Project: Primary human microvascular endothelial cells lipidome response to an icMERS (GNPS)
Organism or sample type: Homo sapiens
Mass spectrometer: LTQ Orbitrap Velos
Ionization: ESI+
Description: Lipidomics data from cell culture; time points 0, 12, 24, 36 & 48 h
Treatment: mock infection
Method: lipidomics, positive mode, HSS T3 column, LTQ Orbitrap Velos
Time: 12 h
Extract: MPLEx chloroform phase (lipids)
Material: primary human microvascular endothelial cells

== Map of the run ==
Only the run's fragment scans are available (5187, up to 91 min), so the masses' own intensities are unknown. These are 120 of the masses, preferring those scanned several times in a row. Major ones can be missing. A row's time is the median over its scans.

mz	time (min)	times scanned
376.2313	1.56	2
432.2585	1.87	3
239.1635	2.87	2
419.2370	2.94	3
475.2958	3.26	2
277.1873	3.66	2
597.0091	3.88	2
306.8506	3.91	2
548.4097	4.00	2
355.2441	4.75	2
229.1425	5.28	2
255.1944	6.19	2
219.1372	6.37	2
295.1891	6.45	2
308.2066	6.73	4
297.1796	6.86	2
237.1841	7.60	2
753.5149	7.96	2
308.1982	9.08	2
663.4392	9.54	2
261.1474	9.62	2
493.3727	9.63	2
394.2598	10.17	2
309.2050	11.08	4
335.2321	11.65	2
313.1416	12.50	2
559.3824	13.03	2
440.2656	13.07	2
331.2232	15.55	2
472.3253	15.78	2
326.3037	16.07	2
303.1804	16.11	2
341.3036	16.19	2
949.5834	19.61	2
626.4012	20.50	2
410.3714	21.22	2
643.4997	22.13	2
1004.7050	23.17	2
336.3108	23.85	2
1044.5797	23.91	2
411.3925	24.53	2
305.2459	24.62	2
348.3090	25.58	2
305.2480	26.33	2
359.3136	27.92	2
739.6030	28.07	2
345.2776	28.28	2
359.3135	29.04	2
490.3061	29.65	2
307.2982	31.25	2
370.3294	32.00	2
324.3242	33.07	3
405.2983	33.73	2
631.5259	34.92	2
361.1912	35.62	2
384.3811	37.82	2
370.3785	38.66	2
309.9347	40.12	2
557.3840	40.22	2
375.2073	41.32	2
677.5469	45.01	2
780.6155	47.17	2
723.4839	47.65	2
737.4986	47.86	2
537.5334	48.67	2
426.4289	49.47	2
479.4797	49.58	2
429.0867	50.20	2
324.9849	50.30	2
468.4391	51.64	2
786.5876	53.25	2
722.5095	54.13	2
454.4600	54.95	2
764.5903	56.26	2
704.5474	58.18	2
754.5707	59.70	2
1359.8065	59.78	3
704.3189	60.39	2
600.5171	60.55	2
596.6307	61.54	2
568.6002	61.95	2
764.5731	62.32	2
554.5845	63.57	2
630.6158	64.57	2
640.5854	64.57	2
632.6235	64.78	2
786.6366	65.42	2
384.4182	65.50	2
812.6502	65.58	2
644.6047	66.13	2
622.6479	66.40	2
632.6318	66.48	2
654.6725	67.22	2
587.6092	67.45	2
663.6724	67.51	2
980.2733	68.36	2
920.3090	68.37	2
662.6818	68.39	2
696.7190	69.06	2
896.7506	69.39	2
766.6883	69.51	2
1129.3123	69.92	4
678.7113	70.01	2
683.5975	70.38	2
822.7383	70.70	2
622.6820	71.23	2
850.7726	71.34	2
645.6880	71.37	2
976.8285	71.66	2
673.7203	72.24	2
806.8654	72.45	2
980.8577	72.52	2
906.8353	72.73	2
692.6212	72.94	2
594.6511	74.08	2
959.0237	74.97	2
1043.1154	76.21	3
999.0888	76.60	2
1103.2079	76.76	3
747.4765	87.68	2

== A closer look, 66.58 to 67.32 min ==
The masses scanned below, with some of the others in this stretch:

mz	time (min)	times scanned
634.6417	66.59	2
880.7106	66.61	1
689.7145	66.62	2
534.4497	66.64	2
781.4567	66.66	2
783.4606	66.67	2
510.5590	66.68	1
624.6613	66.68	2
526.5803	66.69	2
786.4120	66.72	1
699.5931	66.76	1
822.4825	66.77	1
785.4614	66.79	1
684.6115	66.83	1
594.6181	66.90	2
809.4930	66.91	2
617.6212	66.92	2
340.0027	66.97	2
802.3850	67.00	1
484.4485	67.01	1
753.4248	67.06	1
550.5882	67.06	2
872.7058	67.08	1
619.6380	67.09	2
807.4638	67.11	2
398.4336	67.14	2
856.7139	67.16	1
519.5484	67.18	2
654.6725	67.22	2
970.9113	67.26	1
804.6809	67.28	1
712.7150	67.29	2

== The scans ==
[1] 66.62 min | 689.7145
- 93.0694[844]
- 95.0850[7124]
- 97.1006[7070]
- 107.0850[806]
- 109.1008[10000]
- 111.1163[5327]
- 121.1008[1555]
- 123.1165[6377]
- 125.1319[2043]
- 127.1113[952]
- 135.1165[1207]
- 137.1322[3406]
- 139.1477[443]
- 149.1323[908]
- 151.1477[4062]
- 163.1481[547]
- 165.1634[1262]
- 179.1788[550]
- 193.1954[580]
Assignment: Level 4: C47H92O2 | [M+H]+.
Peak assignments:
93.0694: C7H9+
95.0850: C7H11+
97.1006: C7H13+
107.0850: C8H11+
109.1008: C8H13+
111.1163: C8H15+
121.1008: C9H13+
123.1165: C9H15+
125.1319: C9H17+
127.1113: C8H15O+
135.1165: C10H15+
137.1322: C10H17+
139.1477: C10H19+
149.1323: C11H17+
151.1477: C11H19+
163.1481: C12H19+
165.1634: C12H21+
179.1788: C13H23+
193.1954: C14H25+

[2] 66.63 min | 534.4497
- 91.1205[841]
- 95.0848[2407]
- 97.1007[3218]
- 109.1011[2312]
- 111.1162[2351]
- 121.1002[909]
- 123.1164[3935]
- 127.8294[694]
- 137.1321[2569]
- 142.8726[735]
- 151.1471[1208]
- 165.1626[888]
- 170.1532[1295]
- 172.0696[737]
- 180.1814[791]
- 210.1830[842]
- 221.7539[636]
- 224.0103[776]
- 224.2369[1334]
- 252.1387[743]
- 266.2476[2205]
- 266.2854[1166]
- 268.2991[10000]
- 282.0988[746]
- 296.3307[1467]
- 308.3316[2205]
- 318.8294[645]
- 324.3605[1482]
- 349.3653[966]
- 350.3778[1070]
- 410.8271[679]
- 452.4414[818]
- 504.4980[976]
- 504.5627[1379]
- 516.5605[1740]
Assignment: Tentative composition C33H60NO4+. A better scan would help confirm this.
Peak assignments:
95.0848: C7H11+
97.1007: C7H13+
109.1011: C8H13+
111.1162: C8H15+
121.1002: C9H13+
123.1164: C9H15+
137.1321: C10H17+
151.1471: C11H19+
165.1626: C12H21+
170.1532: C10H20NO+
224.2369: C15H30N+
266.2476: C17H32NO+
268.2991: C18H38N+
296.3307: C20H42N+
308.3316: C21H42N+
324.3605: C22H46N+
350.3778: C24H48N+

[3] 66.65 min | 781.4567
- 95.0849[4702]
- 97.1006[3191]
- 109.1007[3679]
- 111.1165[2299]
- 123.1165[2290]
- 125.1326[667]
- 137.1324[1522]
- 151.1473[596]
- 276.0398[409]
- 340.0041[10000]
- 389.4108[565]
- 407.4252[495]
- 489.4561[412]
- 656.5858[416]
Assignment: Low-mass fragments fit 151.1473 C11H19+, 137.1324 C10H17+, 125.1326 C9H17+, 123.1165 C9H15+, 111.1165 C8H15+, 109.1007 C8H13+, 97.1006 C7H13+, 95.0849 C7H11+. No formula scored well. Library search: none.

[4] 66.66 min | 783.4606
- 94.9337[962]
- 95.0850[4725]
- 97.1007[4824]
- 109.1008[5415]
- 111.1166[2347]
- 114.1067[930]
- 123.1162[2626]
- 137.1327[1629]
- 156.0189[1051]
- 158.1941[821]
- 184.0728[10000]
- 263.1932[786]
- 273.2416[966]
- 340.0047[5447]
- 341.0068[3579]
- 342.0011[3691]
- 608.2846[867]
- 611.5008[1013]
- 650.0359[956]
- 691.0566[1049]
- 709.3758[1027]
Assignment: Low-mass fragments fit 137.1327 C10H17+, 123.1162 C9H15+, 111.1166 C8H15+, 109.1008 C8H13+, 97.1007 C7H13+, 95.0850 C7H11+. No formula scored well. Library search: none.

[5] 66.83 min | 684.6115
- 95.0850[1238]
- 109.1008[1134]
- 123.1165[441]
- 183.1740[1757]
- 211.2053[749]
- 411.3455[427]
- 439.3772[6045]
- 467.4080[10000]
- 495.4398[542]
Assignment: triacylglycerol; TG 38:0; C41H78O6; [M+NH4]+. Only the total of carbons and double bonds is known.
Peak assignments:
95.0850: C7H11+
109.1008: C8H13+
123.1165: C9H15+
183.1740: C12H23O+
211.2053: C14H27O+
411.3455: C25H47O4+
439.3772: C27H51O4+
467.4080: C29H55O4+
495.4398: C31H59O4+

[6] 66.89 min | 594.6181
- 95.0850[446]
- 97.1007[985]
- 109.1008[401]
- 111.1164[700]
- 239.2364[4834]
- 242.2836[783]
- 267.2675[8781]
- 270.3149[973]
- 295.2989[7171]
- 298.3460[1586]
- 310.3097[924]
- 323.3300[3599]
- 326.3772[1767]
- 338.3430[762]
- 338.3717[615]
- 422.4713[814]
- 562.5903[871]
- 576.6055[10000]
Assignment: Ion C39H80NO2+, likely [M+H]+ of C39H79NO2; structure open.
Peak assignments:
95.0850: C7H11+
97.1007: C7H13+
109.1008: C8H13+
111.1164: C8H15+
239.2364: C16H31O+
242.2836: C16H36N+
267.2675: C18H35O+
270.3149: C18H40N+
295.2989: C20H39O+
298.3460: C20H44N+
310.3097: C20H40NO+
323.3300: C22H43O+
326.3772: C22H48N+
422.4713: C29H60N+
562.5903: C38H76NO+ loss of CH4O
576.6055: C39H78NO+ loss of H2O

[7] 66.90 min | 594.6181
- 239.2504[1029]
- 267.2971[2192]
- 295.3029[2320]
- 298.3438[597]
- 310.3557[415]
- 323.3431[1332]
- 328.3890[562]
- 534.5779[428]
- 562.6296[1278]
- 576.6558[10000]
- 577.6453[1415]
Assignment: Ion formula C39H80NO2+; adduct and structure open. A better scan would help confirm this.

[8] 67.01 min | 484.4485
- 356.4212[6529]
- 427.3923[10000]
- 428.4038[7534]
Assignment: Tentative composition C33H58NO+.

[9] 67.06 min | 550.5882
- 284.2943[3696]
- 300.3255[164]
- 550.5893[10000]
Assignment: Tentative composition C37H76NO+. A better scan would help confirm this.
Peak assignments:
284.2943: C18H38NO+
300.3255: C19H42NO+
550.5893: precursor

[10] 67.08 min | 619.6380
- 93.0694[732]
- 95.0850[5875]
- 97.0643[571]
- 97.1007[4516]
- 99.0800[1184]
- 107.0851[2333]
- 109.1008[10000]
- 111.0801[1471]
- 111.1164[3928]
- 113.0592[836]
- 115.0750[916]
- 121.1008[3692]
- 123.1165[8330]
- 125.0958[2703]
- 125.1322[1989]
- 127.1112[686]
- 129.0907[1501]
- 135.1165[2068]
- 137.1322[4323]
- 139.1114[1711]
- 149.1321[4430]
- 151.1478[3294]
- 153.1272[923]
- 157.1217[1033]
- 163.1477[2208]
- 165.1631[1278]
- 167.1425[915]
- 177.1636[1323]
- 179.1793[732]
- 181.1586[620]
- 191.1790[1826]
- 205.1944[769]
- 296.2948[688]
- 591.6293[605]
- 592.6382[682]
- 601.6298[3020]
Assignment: Ion C42H83O2+, likely [M+H]+ of C42H82O2; structure open.
Peak assignments:
93.0694: C7H9+
95.0850: C7H11+
97.0643: C6H9O+
97.1007: C7H13+
99.0800: C6H11O+
107.0851: C8H11+
109.1008: C8H13+
111.0801: C7H11O+
111.1164: C8H15+
113.0592: C6H9O2+
115.0750: C6H11O2+
121.1008: C9H13+
123.1165: C9H15+
125.0958: C8H13O+
125.1322: C9H17+
127.1112: C8H15O+
129.0907: C7H13O2+
135.1165: C10H15+
137.1322: C10H17+
139.1114: C9H15O+
149.1321: C11H17+
151.1478: C11H19+
153.1272: C10H17O+
157.1217: C9H17O2+
163.1477: C12H19+
165.1631: C12H21+
167.1425: C11H19O+
177.1636: C13H21+
179.1793: C13H23+
181.1586: C12H21O+
191.1790: C14H23+
205.1944: C15H25+

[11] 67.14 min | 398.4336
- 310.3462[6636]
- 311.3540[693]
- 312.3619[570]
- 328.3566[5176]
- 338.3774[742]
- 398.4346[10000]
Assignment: Ion formula C26H56NO+; adduct and structure open.
Peak assignments:
310.3462: C21H44N+ loss of C5H12O
312.3619: C21H46N+ loss of C5H10O
328.3566: C21H46NO+ loss of C5H10
338.3774: C23H48N+ loss of C3H8O
398.4346: precursor

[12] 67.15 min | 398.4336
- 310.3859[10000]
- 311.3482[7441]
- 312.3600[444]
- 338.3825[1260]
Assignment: Ion formula C26H56NO+; adduct and structure open. A better scan would help confirm this. Some main peaks are unassigned, so the spectrum may be mixed.

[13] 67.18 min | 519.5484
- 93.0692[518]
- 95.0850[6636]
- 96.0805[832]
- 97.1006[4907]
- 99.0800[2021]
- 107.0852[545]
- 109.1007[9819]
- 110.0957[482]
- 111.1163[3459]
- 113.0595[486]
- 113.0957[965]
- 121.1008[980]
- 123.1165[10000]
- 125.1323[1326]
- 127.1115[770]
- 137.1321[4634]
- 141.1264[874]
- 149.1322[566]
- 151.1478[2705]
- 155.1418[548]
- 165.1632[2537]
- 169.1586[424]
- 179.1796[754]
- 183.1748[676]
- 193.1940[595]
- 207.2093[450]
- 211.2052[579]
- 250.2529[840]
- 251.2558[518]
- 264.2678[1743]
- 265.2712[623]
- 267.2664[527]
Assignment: Ion C36H71O+, likely [M+H]+ of C36H70O; structure open.
Chance of each structure for C36H70O [M+H]+:
hexatriacont-27-en-2-one, CCCCCCCCC=CCCCCCCCCCCCCCCCCCCCCCCCCC(C)=O (0.14)
hexatriacont-27-en-18-one, CCCCCCCCC=CCCCCCCCCC(=O)CCCCCCCCCCCCCCCCC (0.04)
not listed (0.82)
Peak assignments:
93.0692: C7H9+
95.0850: C7H11+
97.1006: C7H13+
99.0800: C6H11O+
107.0852: C8H11+
109.1007: C8H13+
111.1163: C8H15+
113.0957: C7H13O+
121.1008: C9H13+
123.1165: C9H15+
125.1323: C9H17+
127.1115: C8H15O+
137.1321: C10H17+
141.1264: C9H17O+
149.1322: C11H17+
151.1478: C11H19+
155.1418: C10H19O+
165.1632: C12H21+
169.1586: C11H21O+
179.1796: C13H23+
193.1940: C14H25+
207.2093: C15H27+
211.2052: C14H27O+
267.2664: C18H35O+

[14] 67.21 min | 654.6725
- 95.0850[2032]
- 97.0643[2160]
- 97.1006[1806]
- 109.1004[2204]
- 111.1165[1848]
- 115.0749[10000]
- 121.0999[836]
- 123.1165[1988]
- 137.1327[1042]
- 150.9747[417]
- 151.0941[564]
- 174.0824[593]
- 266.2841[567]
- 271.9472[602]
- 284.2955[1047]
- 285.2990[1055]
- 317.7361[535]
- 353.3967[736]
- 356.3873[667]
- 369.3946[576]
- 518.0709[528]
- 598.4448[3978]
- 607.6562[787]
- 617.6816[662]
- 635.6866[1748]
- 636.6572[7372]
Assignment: Tentative composition C42H88NO3+.
Peak assignments:
95.0850: C7H11+
97.0643: C6H9O+
97.1006: C7H13+
109.1004: C8H13+
111.1165: C8H15+
115.0749: C6H11O2+
121.0999: C9H13+
123.1165: C9H15+
137.1327: C10H17+
266.2841: C18H36N+
356.3873: C23H50NO+

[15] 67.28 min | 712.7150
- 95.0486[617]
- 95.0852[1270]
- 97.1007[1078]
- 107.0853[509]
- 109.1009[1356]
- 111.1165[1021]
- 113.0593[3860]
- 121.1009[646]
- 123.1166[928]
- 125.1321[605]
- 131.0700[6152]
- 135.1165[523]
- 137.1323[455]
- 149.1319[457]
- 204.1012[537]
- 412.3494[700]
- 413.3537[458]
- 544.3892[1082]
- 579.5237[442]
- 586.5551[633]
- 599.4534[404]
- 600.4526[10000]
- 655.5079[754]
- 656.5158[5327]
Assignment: Low-mass fragments fit 135.1165 C10H15+, 131.0700 C6H11O3+, 125.1321 C9H17+, 123.1166 C9H15+, 121.1009 C9H13+, 113.0593 C6H9O2+, 111.1165 C8H15+, 109.1009 C8H13+, 107.0853 C8H11+, 97.1007 C7H13+, 95.0852 C7H11+. No formula scored well. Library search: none.

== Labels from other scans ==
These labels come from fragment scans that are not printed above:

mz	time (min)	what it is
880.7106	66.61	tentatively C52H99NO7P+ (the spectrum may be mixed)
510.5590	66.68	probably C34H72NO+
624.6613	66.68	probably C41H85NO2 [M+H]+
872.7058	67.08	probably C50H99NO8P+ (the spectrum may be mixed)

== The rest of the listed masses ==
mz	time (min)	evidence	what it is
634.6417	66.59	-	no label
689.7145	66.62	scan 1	probably C47H92O2 [M+H]+
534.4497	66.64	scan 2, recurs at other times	tentatively C33H60NO4+ (perhaps background, or a peak's tail)
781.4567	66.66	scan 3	no label
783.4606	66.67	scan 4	no label
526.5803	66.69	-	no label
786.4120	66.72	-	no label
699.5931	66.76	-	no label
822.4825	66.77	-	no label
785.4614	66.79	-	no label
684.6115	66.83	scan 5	TG 38:0, C41H78O6 [M+NH4]+
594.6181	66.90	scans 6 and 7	probably C39H79NO2 [M+H]+
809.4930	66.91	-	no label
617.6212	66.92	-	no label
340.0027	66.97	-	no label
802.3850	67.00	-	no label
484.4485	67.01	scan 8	tentatively C33H58NO+
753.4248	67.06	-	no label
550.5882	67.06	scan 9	tentatively C37H76NO+
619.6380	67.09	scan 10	probably C42H82O2 [M+H]+
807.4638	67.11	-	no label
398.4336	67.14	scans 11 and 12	C26H56NO+
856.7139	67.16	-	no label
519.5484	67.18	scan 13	probably C36H70O [M+H]+
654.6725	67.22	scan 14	tentatively C42H88NO3+
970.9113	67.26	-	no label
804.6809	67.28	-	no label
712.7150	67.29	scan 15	no label